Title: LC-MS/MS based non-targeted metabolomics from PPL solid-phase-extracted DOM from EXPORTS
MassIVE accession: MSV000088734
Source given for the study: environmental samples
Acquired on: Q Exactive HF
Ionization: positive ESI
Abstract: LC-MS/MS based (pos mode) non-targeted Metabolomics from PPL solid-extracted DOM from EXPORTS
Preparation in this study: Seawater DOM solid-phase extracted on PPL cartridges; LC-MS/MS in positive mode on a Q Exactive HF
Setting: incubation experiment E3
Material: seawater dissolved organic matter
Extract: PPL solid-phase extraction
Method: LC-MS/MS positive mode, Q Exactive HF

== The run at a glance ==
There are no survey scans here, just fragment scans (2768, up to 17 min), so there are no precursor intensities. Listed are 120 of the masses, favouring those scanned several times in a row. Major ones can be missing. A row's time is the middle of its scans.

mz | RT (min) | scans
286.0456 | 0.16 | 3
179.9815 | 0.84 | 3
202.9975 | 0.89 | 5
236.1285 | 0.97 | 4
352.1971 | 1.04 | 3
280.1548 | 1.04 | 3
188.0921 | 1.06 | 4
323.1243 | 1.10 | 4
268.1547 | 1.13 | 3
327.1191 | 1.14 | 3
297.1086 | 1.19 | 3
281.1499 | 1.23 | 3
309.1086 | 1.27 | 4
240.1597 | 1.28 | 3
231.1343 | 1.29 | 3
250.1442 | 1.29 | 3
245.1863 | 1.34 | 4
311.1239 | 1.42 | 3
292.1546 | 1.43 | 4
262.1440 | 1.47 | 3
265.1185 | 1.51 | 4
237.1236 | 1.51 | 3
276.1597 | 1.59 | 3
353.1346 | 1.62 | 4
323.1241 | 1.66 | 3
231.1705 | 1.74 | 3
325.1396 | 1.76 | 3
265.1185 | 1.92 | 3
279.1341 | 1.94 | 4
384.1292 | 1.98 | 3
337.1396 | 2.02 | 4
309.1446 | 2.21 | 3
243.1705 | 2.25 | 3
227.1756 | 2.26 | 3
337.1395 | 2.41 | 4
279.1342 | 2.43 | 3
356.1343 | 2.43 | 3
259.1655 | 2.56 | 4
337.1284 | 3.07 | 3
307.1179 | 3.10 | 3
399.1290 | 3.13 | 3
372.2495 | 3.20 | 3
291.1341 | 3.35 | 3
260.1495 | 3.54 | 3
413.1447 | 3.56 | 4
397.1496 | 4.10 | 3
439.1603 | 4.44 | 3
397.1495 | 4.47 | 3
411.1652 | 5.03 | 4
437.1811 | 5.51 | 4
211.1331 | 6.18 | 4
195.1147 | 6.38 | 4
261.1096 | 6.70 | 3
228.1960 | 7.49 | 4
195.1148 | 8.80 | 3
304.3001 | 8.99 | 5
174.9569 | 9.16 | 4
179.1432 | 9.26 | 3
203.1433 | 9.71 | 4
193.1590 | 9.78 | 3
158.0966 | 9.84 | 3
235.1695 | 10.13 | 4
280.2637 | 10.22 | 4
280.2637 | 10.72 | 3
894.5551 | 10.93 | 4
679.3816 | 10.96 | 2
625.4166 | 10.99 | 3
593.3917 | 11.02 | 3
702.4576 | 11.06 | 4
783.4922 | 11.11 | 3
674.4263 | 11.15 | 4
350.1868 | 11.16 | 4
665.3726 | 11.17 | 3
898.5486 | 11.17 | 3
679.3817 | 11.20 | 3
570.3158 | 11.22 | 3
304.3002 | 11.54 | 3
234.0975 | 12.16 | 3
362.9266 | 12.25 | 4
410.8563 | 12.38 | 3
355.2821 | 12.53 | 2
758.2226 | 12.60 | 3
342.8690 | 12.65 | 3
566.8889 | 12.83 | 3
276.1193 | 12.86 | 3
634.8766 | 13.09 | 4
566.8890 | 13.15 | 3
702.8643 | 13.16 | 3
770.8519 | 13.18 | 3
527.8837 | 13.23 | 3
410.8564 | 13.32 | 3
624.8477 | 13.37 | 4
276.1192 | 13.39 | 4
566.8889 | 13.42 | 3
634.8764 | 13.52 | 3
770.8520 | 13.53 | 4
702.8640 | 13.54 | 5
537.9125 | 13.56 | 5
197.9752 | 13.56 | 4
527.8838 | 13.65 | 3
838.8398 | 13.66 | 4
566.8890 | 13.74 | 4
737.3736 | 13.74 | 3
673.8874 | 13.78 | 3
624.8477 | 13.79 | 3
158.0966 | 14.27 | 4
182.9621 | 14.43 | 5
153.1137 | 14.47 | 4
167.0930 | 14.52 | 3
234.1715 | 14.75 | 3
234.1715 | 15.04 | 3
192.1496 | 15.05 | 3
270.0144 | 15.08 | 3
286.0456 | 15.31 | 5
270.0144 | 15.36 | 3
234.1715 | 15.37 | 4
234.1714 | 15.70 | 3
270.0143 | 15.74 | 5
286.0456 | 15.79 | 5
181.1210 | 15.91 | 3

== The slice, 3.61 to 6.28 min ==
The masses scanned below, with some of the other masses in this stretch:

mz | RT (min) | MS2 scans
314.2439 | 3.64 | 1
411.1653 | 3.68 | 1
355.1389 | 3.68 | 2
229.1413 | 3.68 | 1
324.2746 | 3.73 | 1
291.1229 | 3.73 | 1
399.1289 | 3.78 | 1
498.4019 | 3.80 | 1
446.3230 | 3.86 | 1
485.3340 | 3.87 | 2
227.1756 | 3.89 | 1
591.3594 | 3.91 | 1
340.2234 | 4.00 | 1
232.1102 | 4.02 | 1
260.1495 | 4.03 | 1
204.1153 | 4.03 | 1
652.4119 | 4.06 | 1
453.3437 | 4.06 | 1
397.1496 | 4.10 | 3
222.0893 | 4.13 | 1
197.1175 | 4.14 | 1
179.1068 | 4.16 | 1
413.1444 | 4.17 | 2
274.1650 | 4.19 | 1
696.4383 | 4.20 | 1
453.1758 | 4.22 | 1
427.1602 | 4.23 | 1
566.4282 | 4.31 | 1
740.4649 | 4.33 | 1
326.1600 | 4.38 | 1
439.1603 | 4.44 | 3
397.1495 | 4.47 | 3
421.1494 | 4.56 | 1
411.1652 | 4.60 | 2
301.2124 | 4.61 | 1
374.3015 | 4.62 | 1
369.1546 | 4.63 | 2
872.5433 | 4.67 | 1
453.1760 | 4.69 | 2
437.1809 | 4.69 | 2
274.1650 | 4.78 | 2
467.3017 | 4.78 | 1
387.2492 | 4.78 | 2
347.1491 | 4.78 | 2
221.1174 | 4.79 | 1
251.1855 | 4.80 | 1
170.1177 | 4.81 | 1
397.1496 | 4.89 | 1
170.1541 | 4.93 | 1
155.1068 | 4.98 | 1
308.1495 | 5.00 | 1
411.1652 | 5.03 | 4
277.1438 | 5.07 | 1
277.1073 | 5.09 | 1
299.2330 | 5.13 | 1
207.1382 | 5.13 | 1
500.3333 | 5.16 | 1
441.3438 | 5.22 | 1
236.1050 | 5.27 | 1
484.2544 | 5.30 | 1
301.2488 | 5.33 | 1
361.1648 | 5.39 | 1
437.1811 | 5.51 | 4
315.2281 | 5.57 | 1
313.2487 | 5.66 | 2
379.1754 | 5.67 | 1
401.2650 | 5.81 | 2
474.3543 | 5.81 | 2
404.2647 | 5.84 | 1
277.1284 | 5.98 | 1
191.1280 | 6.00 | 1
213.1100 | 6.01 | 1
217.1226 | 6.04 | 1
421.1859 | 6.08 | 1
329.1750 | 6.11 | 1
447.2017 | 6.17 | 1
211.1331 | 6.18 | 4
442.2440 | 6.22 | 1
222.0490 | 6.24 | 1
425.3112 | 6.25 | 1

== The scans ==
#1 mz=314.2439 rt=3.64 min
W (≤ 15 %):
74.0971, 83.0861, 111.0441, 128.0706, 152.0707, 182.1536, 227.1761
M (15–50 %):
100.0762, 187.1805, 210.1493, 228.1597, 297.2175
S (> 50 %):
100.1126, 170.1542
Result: Likely formula C16H31N3O3 ([M+H]+, ion C16H32N3O3+). Class: Fatty Acyls.

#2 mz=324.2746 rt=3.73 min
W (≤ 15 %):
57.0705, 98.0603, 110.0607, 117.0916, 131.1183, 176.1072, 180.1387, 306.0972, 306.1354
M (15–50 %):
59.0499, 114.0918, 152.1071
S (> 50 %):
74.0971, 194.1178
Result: Tentative composition C16H38NO5+.

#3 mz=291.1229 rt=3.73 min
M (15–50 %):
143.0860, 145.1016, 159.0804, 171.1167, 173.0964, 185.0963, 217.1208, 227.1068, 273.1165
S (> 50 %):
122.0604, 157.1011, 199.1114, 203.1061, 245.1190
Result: Precursor loses CH2O2 to 245.1190, CH2O2 + H2O to 227.1068, C5H8O4 to 159.0804. By mass alone: 145.1016 C11H13+, 143.0860 C11H11+, 122.0604 C7H8NO+.

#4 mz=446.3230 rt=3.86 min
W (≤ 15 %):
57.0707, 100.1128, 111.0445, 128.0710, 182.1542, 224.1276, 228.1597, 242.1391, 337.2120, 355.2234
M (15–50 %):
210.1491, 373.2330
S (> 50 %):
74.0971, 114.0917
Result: Assigned ions: 242.1391 C12H20NO4+, 210.1491 C12H20NO2+, 114.0917 C6H12NO+, 74.0971 C4H12N+. [M+NH4]+ of C22H40N2O6; a weak lead is O=C(O)CCCCCC(=O)NCCCCCCCCNC(=O)CCCCCC(=O)O or something close to it. Class: Fatty Acyls.

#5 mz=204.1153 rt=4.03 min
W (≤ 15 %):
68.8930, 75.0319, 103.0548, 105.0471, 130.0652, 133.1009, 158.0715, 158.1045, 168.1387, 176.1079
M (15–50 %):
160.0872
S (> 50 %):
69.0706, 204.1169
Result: Ion formula C10H19ClNO+; adduct and structure open. May be an in-source fragment.

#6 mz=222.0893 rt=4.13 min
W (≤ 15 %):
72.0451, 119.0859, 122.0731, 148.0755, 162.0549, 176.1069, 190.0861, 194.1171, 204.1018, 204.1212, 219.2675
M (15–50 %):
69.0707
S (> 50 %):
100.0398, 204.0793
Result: Assigned ions: 204.0793 C9H15ClNO2+, 122.0731 C5H13ClN+, 119.0859 C9H11+, 100.0398 C4H6NO2+, 72.0451 C3H6NO+, 69.0707 C5H9+. Likely formula C9H16ClNO3 ([M+H]+, ion C9H17ClNO3+). Class: Fatty Acyls.
Candidates for C9H16ClNO3 [M+H]+, with the chance of each: O=C(O)CCC(=O)NCCCCCCl (in silico): 0.21; something else: 0.79

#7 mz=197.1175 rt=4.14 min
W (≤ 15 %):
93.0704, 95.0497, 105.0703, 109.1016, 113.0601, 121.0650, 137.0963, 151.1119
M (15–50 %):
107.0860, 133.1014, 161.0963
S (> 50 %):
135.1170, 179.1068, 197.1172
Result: Assigned product ions: 179.1068 C11H15O2+, 161.0963 C11H13O+, 135.1170 C10H15+, 133.1014 C10H13+, 107.0860 C8H11+, 93.0704 C7H9+. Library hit: Loliolide; C11H16O3; [M+H]+; CC1(C)CC(O)CC2(C)OC(=O)C=C12. Belongs to Organoheterocyclic compounds / Benzofurans.

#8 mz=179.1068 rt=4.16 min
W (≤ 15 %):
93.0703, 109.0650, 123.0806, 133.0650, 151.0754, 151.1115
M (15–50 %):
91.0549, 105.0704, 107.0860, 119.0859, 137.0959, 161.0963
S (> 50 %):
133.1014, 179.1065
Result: Elutes with scan 7, and the two masses fit one molecule, C11H16O3, as [M+H]+ there and [M+H-H2O]+ here. The ion is then C11H15O2+.

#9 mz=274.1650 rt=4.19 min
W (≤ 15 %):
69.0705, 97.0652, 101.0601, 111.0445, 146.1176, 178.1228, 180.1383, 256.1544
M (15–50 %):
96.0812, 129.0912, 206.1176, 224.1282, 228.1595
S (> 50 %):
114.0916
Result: [M+H]+ of C13H23NO5; a weak lead is 6-[(6-methoxy-6-oxohexyl)amino]-6-oxohexanoic acid, COC(=O)CCCCCNC(=O)CCCCC(=O)O or something close to it. Class: Fatty Acyls.
Candidates for C13H23NO5 [M+H]+, with the chance of each: 6-[(6-methoxy-6-oxohexyl)amino]-6-oxohexanoic acid, COC(=O)CCCCCNC(=O)CCCCC(=O)O: 0.34; O=C(O)CCCCCNC(=O)CCCCCC(=O)O (in silico): 0.04; something else: 0.62

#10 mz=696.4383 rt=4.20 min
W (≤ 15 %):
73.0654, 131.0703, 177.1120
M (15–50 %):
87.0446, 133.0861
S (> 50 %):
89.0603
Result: Peaks explained: 133.0861 C6H13O3+, 89.0603 C4H9O2+, 87.0446 C4H7O2+. Likely HO-PEG15-OH, OCCOCCOCCOCCOCCOCCOCCOCCOCCOCCOCCOCCOCCOCCOCCO (C30H62O16, [M+NH4]+). Class: Organooxygen compounds.
Candidates for C30H62O16 [M+NH4]+, with the chance of each: HO-PEG15-OH, OCCOCCOCCOCCOCCOCCOCCOCCOCCOCCOCCOCCOCCOCCOCCO: 0.89; something else: 0.11

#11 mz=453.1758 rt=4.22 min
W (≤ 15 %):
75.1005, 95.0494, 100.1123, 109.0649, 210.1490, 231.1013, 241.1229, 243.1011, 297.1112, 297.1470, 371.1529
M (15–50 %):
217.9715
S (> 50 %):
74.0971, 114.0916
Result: Tentative composition C22H29O10+. This ion alone may not settle the call. Some main peaks are unassigned, so the spectrum may be mixed.

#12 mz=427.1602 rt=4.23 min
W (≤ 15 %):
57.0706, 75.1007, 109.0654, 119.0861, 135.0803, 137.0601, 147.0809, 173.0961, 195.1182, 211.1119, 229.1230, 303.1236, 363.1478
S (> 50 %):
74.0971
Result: Tentative composition C20H27O10+. This ion alone may not settle the call. Some main peaks are unassigned, so the spectrum may be mixed.

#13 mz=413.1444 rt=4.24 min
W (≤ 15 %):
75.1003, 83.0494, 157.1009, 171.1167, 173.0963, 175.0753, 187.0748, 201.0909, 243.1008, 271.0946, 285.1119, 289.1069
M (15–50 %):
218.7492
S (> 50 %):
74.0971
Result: Assigned product ions: 201.0909 C13H13O2+, 175.0753 C11H11O2+, 173.0963 C12H13O+, 171.1167 C13H15+, 157.1009 C12H13+, 83.0494 C5H7O+. Likely formula C19H24O10 ([M+H]+, ion C19H25O10+). Some main peaks are unassigned, so the spectrum may be mixed.

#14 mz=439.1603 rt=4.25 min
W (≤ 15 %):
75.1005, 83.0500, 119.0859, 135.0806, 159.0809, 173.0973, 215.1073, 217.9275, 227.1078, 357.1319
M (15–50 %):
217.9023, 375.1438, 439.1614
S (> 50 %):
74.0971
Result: Assigned ions: 227.1078 C15H15O2+, 215.1073 C14H15O2+, 173.0973 C12H13O+, 159.0809 C11H11O+, 119.0859 C9H11+, 83.0500 C5H7O+. Tentative composition C21H27O10+.

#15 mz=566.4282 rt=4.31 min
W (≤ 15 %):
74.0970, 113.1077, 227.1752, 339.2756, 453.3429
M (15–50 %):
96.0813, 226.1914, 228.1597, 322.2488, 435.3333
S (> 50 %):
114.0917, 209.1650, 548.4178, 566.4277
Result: Assigned ions: 548.4178 C30H54N5O4+, 228.1597 C12H22NO3+, 209.1650 C12H21N2O+, 114.0917 C6H12NO+. Tentatively O=C1CCCCCNC(=O)CCCCCNC(=O)CCCCCNC(=O)CCCCCNC(=O)CCCCCN1 (C30H55N5O5, [M+H]+).
Candidates for C30H55N5O5 [M+H]+, with the chance of each: O=C1CCCCCNC(=O)CCCCCNC(=O)CCCCCNC(=O)CCCCCNC(=O)CCCCCN1: 0.58; something else: 0.42

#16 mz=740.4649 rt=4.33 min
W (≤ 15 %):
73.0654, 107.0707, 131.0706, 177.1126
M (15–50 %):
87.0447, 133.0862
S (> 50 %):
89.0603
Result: Likely HO-PEG16-OH, OCCOCCOCCOCCOCCOCCOCCOCCOCCOCCOCCOCCOCCOCCOCCOCCO (C32H66O17, [M+NH4]+). Class: Organooxygen compounds.
Candidates for C32H66O17 [M+NH4]+, with the chance of each: HO-PEG16-OH, OCCOCCOCCOCCOCCOCCOCCOCCOCCOCCOCCOCCOCCOCCOCCOCCO: 0.84; something else: 0.16

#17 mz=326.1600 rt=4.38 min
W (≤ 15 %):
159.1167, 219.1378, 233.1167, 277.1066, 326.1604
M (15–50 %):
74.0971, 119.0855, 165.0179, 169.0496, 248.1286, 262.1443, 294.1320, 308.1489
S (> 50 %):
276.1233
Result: Fragment formulas: 276.1233 C15H18NO4+, 169.0496 C8H9O4+, 74.0971 C4H12N+. Likely formula C16H23NO6 ([M+H]+, ion C16H24NO6+).

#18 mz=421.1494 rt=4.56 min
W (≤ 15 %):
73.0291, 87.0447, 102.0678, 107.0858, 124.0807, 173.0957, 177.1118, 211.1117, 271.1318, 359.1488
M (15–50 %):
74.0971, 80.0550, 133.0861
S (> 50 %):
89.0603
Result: Assigned ions: 133.0861 C6H13O3+, 89.0603 C4H9O2+, 87.0447 C4H7O2+, 73.0291 C3H5O2+. Likely formula C21H24O9 ([M+H]+, ion C21H25O9+).

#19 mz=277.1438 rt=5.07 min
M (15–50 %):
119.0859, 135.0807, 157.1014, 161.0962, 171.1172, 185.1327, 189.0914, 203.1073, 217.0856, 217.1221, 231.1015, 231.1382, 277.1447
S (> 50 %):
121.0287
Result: Ion formula C16H21O4+; adduct and structure open.

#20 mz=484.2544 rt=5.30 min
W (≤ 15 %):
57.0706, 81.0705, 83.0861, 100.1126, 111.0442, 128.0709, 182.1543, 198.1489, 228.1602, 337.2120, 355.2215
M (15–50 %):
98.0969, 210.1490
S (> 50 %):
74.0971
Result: Tentative composition C24H38NO9+. This spectrum alone may not be enough to confirm it.

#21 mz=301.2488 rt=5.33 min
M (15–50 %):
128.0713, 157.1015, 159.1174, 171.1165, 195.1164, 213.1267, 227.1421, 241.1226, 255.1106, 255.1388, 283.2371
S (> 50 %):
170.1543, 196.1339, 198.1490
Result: Likely formula C16H32N2O3 ([M+H]+, ion C16H33N2O3+).

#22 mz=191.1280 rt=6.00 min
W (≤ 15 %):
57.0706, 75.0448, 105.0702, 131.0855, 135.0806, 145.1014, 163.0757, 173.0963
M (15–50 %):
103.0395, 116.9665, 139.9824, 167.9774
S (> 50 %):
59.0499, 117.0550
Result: Peaks explained: 117.0550 C5H9O3+, 103.0395 C4H7O3+, 59.0499 C3H7O+. Likely formula C9H18O4 ([M+H]+, ion C9H19O4+).

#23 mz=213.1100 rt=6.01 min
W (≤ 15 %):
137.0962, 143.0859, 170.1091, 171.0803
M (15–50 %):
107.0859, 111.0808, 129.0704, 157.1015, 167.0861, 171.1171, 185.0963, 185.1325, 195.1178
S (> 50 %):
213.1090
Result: Comes out with scan 22, and the two masses fit one molecule, C9H18O4, as [M+H]+ there and [M+Na]+ here. The ion is then C9H18NaO4+.

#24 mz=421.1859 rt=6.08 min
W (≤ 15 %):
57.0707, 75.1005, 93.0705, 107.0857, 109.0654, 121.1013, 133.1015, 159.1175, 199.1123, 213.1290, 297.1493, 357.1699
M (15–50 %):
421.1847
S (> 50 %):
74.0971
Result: Peaks explained: 357.1699 C21H25O5+, 133.1015 C10H13+, 107.0857 C8H11+, 57.0707 C4H9+. Likely formula C22H28O8 ([M+H]+, ion C22H29O8+).
Candidates for C22H28O8 [M+H]+, with the chance of each: Eupacunoxin, C=C1C(=O)OC2C=C(C)C(OC(C)=O)CC(O)C(C)=CC(OC(=O)C3(C)OC3C)C12: 0.17; eupalinin C, C=C1C(=O)OC2C=C(C)C(OC(C)=O)CC3OC3(C)CC(OC(=O)C(=CC)CO)C12: 0.14; C=C1C(=O)OC2C=C(C)C(OC(=O)C(=CC)CO)CC3OC3(C)CC(OC(C)=O)C12: 0.07; C=C1C(=O)OC2C=C(C)C(OC(C)=O)CC3OC3(C)CC(OC(=O)C(C)=CCO)C12: 0.04; something else: 0.58

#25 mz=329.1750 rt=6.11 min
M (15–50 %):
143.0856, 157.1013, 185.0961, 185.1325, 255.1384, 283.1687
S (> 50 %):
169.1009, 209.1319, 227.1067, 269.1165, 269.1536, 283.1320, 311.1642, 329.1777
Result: Fragment formulas: 269.1536 C18H21O2+, 227.1067 C15H15O2+, 169.1009 C13H13+, 157.1013 C12H13+. Ion formula C20H25O4+; adduct and structure open.

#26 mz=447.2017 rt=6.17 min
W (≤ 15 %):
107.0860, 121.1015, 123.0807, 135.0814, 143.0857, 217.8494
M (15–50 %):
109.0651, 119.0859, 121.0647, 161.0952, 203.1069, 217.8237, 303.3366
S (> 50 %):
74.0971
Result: Tentative composition C24H31O8+.

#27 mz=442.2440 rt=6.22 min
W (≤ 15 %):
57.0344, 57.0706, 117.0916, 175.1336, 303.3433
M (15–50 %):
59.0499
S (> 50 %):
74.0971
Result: Tentative composition C22H36NO8+. This spectrum alone may not be enough to confirm it.

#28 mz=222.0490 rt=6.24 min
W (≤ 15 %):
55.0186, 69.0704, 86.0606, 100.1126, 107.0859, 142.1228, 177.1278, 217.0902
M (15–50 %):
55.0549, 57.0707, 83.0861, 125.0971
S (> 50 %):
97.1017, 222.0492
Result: Fragments: 97.1017 C7H13+, 83.0861 C6H11+, 55.0549 C4H7+. Likely formula C8H16BrNO ([M+H]+, ion C8H17BrNO+). Class: Fatty Acyls.
Candidates for C8H16BrNO [M+H]+, with the chance of each: 8-bromooctanamide, NC(=O)CCCCCCCBr: 0.50; something else: 0.50

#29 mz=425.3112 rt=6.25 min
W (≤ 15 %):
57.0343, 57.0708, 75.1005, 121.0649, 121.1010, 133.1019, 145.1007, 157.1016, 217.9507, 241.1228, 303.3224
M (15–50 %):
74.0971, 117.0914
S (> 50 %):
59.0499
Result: [M+H]+ of C21H44O8; a weak lead is CC(O)COCC(C)OCC(C)OCC(C)OCC(C)OCC(C)OCC(C)O or something close to it. Class: Organooxygen compounds.

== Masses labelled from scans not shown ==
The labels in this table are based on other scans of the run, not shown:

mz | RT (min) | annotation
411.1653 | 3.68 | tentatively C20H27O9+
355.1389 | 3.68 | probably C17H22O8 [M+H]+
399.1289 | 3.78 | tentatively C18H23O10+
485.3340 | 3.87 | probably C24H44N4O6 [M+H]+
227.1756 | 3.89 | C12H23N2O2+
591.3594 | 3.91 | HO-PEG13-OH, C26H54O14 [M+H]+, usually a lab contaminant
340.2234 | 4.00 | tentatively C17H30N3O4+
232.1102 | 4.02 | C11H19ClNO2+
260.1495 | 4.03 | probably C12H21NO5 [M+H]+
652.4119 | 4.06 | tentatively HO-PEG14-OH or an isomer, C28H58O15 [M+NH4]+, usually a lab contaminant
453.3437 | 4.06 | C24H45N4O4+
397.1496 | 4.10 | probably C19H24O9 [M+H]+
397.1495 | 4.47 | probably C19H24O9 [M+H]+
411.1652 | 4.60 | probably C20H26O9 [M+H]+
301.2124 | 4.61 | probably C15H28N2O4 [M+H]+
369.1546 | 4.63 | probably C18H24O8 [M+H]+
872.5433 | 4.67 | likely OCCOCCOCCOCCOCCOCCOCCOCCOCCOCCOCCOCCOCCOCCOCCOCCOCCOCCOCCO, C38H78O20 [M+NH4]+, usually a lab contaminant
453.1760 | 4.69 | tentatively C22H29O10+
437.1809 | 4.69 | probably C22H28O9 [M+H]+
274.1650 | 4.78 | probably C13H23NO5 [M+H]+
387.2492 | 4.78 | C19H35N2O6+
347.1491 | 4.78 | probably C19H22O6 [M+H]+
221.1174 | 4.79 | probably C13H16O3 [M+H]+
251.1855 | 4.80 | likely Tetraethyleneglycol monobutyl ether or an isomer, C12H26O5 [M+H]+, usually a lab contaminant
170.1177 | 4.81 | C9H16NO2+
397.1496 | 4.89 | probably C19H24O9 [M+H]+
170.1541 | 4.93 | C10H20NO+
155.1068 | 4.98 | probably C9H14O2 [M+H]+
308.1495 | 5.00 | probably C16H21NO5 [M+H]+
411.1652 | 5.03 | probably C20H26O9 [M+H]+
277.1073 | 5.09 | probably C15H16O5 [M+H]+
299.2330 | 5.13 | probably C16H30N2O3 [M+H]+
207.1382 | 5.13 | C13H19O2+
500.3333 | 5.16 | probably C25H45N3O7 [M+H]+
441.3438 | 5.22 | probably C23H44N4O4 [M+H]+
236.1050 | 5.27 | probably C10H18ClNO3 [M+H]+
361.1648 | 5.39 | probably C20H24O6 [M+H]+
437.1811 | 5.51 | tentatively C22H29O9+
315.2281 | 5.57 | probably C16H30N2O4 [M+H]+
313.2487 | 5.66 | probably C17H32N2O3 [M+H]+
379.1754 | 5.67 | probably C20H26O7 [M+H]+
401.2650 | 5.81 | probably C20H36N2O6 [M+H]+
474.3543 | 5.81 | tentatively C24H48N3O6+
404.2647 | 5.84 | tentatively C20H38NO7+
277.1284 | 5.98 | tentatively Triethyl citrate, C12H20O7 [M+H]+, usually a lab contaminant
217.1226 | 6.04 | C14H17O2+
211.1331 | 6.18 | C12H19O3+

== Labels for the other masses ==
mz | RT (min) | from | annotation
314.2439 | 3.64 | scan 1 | probably C16H31N3O3 [M+H]+
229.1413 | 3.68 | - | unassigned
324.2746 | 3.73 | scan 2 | tentatively C16H38NO5+
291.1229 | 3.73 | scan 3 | unassigned
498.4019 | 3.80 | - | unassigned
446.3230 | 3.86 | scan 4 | tentatively O=C(O)CCCCCC(=O)NCCCCCCCCNC(=O)CCCCCC(=O)O or an isomer, C22H40N2O6 [M+NH4]+
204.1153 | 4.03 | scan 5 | probably C10H19ClNO+
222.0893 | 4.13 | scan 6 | probably C9H16ClNO3 [M+H]+
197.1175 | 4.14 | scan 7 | putatively Loliolide, C11H16O3 [M+H]+
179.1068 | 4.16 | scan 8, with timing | probably [M+H-H2O]+ of the molecule that gives 197.1175 (putatively Loliolide)
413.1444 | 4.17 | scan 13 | probably C19H24O10 [M+H]+ (the spectrum may be mixed)
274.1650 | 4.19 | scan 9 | tentatively 6-[(6-methoxy-6-oxohexyl)amino]-6-oxohexanoic acid or an isomer, C13H23NO5 [M+H]+, usually a lab contaminant
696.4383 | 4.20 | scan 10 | likely HO-PEG15-OH, C30H62O16 [M+NH4]+, usually a lab contaminant
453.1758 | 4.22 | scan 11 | tentatively C22H29O10+ (the spectrum may be mixed)
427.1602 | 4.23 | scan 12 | tentatively C20H27O10+ (the spectrum may be mixed)
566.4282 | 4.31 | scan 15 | tentatively O=C1CCCCCNC(=O)CCCCCNC(=O)CCCCCNC(=O)CCCCCNC(=O)CCCCCN1, C30H55N5O5 [M+H]+, usually a lab contaminant
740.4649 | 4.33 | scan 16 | likely HO-PEG16-OH, C32H66O17 [M+NH4]+, usually a lab contaminant
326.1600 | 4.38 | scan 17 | probably C16H23NO6 [M+H]+
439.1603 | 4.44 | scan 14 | tentatively C21H27O10+
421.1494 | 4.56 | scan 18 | probably C21H24O9 [M+H]+
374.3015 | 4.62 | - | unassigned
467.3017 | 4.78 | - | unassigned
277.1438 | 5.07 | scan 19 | C16H21O4+
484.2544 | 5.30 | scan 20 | tentatively C24H38NO9+
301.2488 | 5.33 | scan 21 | probably C16H32N2O3 [M+H]+
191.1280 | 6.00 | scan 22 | probably C9H18O4 [M+H]+
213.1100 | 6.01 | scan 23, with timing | probably [M+Na]+ of the molecule that gives 191.1280 (C9H18O4)
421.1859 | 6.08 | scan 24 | probably C22H28O8 [M+H]+
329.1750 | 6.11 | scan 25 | C20H25O4+
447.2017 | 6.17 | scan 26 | tentatively C24H31O8+
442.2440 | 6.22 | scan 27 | tentatively C22H36NO8+
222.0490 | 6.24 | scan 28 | probably C8H16BrNO [M+H]+
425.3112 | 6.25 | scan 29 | tentatively CC(O)COCC(C)OCC(C)OCC(C)OCC(C)OCC(C)OCC(C)O or an isomer, C21H44O8 [M+H]+, usually a lab contaminant

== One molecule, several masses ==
- At 4.14 min, 2 masses probably come from one molecule, putatively Loliolide (C11H16O3): 197.1175 [M+H]+ and 179.1068 [M+H-H2O]+.
- At 6.00 min, 2 masses probably come from one molecule, C9H18O4: 191.1280 [M+H]+ and 213.1100 [M+Na]+.